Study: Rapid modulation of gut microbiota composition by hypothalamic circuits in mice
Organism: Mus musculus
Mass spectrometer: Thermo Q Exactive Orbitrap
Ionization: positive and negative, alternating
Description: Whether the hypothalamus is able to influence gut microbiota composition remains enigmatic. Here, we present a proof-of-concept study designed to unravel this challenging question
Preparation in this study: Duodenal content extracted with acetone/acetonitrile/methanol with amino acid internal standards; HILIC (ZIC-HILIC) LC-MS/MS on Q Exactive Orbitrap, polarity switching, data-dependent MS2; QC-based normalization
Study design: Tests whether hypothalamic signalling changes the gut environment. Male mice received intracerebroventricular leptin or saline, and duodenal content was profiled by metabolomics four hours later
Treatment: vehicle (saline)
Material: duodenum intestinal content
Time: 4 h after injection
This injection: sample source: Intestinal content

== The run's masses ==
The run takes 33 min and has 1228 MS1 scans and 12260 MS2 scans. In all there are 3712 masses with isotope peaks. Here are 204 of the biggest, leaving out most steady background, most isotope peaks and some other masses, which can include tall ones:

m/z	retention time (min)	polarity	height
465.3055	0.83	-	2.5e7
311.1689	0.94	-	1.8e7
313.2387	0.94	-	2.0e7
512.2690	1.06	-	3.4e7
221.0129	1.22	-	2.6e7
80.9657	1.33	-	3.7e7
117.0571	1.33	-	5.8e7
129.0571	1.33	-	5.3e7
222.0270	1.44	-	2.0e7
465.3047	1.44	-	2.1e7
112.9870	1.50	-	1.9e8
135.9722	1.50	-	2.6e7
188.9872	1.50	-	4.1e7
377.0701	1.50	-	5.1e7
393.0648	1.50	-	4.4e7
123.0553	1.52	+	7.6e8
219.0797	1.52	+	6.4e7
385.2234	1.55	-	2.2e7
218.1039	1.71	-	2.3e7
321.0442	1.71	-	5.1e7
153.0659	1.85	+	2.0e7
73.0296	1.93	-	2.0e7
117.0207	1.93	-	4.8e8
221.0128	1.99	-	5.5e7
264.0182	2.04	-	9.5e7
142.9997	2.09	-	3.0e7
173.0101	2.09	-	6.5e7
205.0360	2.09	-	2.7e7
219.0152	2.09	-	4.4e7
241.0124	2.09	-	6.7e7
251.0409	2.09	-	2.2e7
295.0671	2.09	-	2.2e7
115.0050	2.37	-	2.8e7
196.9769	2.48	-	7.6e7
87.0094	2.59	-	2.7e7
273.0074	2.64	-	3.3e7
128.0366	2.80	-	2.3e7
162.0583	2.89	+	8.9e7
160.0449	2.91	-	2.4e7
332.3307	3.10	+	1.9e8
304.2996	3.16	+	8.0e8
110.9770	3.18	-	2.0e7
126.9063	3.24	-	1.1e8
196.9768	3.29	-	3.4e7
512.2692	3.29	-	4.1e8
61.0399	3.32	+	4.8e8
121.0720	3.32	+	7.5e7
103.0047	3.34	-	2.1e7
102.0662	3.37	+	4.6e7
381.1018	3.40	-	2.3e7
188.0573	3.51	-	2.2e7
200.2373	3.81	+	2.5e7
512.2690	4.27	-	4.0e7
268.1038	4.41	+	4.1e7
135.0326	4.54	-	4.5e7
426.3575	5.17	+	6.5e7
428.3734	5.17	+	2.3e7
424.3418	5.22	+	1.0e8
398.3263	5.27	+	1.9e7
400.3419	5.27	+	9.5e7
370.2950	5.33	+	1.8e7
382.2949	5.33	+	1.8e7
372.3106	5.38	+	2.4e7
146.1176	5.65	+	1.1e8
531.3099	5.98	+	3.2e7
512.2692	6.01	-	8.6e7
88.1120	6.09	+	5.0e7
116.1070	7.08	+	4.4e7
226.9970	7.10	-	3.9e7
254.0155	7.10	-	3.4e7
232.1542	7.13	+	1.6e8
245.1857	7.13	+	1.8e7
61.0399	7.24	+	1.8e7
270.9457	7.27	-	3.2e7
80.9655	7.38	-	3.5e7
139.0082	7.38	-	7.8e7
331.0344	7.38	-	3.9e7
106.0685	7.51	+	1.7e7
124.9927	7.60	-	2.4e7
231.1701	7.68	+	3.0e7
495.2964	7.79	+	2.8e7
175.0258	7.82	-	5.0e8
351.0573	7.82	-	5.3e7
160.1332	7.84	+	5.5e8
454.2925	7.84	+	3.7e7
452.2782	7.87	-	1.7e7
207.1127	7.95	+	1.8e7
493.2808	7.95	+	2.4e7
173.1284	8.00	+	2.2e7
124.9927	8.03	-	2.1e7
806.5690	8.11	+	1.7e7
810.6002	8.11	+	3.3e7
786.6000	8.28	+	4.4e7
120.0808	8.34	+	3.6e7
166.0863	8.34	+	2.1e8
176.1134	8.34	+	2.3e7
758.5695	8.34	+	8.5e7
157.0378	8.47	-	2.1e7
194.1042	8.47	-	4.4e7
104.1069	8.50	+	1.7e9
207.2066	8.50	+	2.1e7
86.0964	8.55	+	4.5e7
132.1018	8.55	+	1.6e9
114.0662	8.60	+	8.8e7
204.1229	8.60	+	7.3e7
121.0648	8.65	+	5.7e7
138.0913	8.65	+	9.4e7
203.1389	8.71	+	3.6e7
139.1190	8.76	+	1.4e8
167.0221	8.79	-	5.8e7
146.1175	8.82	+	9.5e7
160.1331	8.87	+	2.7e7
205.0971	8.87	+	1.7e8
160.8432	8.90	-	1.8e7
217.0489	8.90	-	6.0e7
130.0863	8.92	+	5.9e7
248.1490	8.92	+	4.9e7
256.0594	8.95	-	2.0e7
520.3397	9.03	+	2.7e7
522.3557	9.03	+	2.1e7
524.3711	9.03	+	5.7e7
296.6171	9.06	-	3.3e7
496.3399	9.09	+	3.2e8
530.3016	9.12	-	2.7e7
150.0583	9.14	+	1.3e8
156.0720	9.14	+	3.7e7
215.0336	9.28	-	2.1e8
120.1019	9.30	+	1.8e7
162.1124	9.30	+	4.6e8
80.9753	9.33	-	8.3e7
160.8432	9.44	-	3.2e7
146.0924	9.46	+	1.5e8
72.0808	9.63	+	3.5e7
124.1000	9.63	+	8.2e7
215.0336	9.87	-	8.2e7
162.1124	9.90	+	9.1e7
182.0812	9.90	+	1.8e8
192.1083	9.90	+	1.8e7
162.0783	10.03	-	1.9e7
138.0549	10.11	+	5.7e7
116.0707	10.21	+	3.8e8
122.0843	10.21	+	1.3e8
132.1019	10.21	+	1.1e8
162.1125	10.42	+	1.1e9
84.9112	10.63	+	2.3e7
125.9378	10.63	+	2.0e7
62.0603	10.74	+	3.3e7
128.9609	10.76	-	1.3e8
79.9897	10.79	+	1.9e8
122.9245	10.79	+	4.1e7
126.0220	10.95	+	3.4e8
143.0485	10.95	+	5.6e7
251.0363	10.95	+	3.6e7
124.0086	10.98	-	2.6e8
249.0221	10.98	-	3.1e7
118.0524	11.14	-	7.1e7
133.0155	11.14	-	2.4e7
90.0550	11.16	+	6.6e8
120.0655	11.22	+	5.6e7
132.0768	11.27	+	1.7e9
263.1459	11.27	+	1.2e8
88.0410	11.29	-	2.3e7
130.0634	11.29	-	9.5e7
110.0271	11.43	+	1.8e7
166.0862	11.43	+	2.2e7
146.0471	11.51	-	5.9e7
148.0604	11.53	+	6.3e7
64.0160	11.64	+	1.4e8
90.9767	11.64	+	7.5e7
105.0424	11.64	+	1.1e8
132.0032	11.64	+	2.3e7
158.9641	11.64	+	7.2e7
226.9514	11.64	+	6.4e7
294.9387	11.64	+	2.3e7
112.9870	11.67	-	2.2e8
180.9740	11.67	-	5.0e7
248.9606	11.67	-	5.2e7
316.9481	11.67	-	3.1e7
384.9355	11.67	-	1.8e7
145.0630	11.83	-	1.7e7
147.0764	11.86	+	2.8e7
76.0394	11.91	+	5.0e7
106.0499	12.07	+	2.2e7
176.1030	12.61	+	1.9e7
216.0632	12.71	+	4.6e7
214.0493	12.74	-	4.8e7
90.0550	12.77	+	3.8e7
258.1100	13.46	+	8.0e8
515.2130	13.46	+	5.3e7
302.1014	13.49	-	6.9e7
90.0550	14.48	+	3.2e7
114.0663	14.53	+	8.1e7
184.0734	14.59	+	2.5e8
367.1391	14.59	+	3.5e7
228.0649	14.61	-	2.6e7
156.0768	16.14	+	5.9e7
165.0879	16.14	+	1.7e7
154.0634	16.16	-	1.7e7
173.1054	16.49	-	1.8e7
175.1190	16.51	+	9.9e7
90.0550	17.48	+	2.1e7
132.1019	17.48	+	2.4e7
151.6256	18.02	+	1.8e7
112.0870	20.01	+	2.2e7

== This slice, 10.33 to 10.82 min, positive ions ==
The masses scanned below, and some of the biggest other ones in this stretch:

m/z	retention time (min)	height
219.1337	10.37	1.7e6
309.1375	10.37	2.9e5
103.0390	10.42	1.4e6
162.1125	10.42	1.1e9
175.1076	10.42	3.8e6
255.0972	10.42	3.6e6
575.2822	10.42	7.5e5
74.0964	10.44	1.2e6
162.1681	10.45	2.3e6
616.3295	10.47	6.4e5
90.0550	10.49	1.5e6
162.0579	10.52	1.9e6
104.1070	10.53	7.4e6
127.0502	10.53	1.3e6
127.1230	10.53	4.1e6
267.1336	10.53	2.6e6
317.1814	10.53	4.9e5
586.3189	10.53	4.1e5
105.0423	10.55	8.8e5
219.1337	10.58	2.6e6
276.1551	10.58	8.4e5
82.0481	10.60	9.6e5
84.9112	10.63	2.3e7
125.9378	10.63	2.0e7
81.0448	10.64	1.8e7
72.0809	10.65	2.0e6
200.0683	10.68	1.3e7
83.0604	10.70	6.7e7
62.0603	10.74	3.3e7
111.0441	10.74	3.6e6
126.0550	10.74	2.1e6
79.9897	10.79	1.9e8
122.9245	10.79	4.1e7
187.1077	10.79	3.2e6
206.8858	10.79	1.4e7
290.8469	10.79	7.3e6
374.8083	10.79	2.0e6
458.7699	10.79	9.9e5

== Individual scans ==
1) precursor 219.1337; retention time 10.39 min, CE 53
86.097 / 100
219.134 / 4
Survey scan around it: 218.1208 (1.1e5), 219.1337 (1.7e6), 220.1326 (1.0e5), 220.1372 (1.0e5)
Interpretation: Likely formula C9H18N2O4 ([M+H]+, ion C9H19N2O4+). Class: Carboxylic acids and derivatives.
Peaks: 86.097: C5H12N+ (C4H7NO4 lost); 219.134: C9H19N2O4+ (precursor)
Structure candidates for C9H18N2O4 [M+H]+, most likely first: isoleucylserine, CCC(C)C(N)C(=O)NC(CO)C(=O)O (19%); other (81%)

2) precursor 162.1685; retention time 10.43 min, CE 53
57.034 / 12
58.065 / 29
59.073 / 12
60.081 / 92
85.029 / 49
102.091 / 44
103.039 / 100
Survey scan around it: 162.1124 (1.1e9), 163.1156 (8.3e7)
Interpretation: Unassigned. The spectrum may be mixed.

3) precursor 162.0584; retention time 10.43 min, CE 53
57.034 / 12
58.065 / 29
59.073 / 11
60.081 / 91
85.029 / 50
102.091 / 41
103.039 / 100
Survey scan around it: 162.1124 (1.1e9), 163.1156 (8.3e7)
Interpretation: Small ions: 102.091 C5H12NO+, 85.029 C4H5O2+, 60.081 C3H10N+, 58.065 C3H8N+, 57.034 C3H5O+. The spectrum may be mixed.

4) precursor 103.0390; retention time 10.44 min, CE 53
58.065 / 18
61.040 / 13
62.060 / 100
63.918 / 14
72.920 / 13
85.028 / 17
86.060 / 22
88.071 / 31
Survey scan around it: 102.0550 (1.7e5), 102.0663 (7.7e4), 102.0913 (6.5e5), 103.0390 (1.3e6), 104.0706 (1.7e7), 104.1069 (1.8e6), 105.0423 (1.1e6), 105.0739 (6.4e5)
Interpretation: The ion is C4H7O3+. This scan alone may not settle the call. Some main peaks are unassigned, so the spectrum may be mixed.

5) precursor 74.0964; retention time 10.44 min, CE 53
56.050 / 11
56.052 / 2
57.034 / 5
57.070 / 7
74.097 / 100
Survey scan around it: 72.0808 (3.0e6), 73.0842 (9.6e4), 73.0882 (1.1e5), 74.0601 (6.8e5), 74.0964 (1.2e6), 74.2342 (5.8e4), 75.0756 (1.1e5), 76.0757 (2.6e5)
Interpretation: The ion is C4H12N+.

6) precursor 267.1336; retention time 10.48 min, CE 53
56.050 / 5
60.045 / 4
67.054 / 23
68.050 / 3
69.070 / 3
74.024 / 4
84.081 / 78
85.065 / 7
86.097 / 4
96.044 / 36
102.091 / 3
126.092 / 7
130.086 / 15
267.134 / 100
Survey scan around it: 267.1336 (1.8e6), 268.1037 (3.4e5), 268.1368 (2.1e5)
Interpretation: Likely formula C13H18N2O4 ([M+H]+, ion C13H19N2O4+). Class: Carboxylic acids and derivatives.
Peaks: 56.050: C3H6N+; 60.045: C2H6NO+; 67.054: C5H7+; 68.050: C4H6N+ (C9H13NO4 lost); 74.024: C2H4NO2+ (C11H15NO2 lost); 84.081: C5H10N+ (C8H9NO4 lost); 85.065: C5H9O+ (C8H10N2O3 lost); 86.097: C5H12N+ (C8H7NO4 lost); 96.044: C5H6NO+ (C8H13NO3 lost); 126.092: C7H12NO+ (C6H7NO3 lost); 130.086: C6H12NO2+ (C7H7NO2 lost); 267.134: C13H19N2O4+ (precursor)
Structure candidates for C13H18N2O4 [M+H]+, most likely first: CC(=O)NC(CCCCn1ccc(=O)cc1)C(=O)O (in silico) (12%); CC(=O)NC(CCCC[n+]1cccc(O)c1)C(=O)[O-] (in silico) (3%); other (85%)

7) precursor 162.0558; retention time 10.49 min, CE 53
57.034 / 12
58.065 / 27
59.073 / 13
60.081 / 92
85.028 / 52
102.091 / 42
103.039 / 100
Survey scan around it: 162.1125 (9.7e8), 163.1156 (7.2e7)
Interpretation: No confident match or formula. The spectrum may be mixed.

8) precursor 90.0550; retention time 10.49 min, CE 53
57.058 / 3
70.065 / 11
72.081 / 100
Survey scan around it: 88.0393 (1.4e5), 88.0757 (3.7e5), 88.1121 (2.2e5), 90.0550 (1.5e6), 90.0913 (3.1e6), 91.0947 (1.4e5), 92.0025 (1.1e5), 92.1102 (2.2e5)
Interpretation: The ion is C3H8NO2+. Some main peaks are unassigned, so the spectrum may be mixed. The spectrum may be mixed.

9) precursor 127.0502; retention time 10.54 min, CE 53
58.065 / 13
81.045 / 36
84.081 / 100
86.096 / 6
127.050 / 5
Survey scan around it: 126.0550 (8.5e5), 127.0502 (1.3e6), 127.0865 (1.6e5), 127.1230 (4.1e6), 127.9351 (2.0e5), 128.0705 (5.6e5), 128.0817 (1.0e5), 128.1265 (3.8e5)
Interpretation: Likely formula C5H6N2O2 ([M+H]+, ion C5H7N2O2+). Some main peaks are unassigned, so the spectrum may be mixed. The spectrum may be mixed.

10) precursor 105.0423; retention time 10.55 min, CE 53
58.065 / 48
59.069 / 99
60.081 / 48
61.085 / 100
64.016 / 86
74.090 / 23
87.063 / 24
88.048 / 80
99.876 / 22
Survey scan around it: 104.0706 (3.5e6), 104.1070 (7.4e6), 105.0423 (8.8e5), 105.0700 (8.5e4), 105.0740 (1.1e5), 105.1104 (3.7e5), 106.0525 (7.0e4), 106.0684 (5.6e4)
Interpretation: No annotation.

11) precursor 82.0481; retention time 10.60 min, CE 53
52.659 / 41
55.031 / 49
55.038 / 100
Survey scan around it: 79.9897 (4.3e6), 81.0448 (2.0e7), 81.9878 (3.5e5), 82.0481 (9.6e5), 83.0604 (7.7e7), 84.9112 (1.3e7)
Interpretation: The ion is C4H5N2+. The selected precursor is its M+1 isotope peak.

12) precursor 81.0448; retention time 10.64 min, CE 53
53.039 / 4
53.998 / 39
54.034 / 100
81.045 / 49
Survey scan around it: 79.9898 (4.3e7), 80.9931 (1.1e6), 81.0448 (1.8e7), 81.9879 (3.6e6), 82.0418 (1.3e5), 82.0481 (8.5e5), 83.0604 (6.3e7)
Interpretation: Likely formula C4H4N2 ([M+H]+, ion C4H5N2+).
Peaks: 54.034: C3H4N+ (HCN lost); 81.045: C4H5N2+ (precursor)
Structure candidates, most likely first: Pyrimidine, c1cncnc1 as [M+H]+ (34%); 1H-imidazol-5-ylmethanol, OCc1cnc[nH]1 as [M+H-H2O]+ (7%); Pyrazine, c1cnccn1 as [M+H]+ (3%); other (56%)

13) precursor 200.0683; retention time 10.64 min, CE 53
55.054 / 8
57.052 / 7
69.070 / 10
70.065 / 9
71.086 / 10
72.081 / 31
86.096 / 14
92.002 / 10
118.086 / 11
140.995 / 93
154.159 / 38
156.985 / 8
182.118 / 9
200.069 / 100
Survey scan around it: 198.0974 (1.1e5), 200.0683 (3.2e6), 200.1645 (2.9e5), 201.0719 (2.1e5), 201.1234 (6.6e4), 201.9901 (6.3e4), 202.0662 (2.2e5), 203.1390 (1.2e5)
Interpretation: Likely formula C7H15NO3 ([M+K]+, ion C7H15KNO3+). Class: Organonitrogen compounds. Another ion of the same compound would help confirm this.
Peaks: 55.054: C4H7+ (C3H8KNO3 lost); 69.070: C5H9+ (C2H6KNO3 lost); 70.065: C4H8N+ (C3H7KO3 lost); 71.086: C5H11+ (C2H4KNO3 lost); 72.081: C4H10N+ (C3H5KO3 lost); 86.096: C5H12N+ (C2H3KO3 lost); 118.086: C5H12NO2+ (C2H3KO lost); 140.995: C4H6KO3+ (C3H9N lost); 200.069: C7H15KNO3+ (precursor)

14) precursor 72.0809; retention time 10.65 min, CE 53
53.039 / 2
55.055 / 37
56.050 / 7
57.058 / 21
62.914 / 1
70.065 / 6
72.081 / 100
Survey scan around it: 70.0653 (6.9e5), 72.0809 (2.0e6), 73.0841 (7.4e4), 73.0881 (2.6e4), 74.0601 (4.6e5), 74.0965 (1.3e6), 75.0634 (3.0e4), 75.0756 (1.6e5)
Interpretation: The ion is C4H10N+. May be an in-source fragment.
Peaks: 55.055: C4H7+ (NH3 lost); 56.050: C3H6N+ (CH4 lost); 72.081: C4H10N+ (precursor)

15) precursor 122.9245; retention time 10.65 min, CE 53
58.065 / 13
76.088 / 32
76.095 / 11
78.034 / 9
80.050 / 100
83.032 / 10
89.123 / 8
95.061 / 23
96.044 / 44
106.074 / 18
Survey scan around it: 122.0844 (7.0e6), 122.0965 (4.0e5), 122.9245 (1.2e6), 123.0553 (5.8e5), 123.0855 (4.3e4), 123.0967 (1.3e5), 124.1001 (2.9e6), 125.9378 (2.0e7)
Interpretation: Unknown.

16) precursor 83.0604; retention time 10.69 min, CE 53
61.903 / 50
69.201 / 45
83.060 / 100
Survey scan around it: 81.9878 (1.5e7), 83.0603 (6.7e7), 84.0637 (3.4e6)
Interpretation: The ion is C4H7N2+. This scan alone may not settle the call.

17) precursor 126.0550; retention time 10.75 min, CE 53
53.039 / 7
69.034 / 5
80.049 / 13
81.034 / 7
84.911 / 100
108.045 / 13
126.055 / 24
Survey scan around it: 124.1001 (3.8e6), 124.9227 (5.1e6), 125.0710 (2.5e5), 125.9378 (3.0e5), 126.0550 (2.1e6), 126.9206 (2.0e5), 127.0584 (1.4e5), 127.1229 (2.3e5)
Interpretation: Likely formula C6H7NO2 ([M+H]+, ion C6H8NO2+). Some main peaks are unassigned, so the spectrum may be mixed.

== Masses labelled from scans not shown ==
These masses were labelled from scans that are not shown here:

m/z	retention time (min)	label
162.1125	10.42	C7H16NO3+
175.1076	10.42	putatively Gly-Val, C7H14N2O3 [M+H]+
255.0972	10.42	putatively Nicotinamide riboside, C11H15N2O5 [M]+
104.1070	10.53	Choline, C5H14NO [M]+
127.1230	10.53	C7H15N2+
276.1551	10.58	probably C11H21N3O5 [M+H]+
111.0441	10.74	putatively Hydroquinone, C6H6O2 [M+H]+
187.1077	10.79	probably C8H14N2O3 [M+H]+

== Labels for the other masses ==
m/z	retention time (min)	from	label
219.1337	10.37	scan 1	probably C9H18N2O4 [M+H]+
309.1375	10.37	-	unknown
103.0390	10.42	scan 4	probably C4H7O3+ (the spectrum may be mixed)
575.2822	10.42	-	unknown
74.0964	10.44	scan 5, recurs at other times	probably C4H12N+ (perhaps background, or a peak's tail)
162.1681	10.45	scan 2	unknown
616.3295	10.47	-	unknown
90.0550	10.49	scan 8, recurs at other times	probably C3H8NO2+ (the spectrum may be mixed) (perhaps background, or a peak's tail)
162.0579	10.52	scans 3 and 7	unknown
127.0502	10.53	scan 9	probably C5H6N2O2 [M+H]+ (the spectrum may be mixed)
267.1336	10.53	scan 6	probably C13H18N2O4 [M+H]+
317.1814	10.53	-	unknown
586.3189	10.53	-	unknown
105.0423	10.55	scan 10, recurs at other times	unknown (perhaps background, or a peak's tail)
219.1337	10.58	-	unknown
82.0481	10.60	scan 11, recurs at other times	perhaps an isotope peak of C4H5N2+ (perhaps background, or a peak's tail)
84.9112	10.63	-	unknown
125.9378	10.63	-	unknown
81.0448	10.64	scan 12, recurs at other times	probably C4H4N2 [M+H]+ (perhaps background, or a peak's tail)
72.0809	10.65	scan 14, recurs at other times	C4H10N+ (perhaps background, or a peak's tail)
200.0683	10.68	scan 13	probably C7H15NO3 [M+K]+
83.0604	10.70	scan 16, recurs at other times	probably C4H7N2+ (perhaps background, or a peak's tail)
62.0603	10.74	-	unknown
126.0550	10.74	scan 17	probably C6H7NO2 [M+H]+ (the spectrum may be mixed)
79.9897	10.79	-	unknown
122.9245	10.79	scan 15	unknown
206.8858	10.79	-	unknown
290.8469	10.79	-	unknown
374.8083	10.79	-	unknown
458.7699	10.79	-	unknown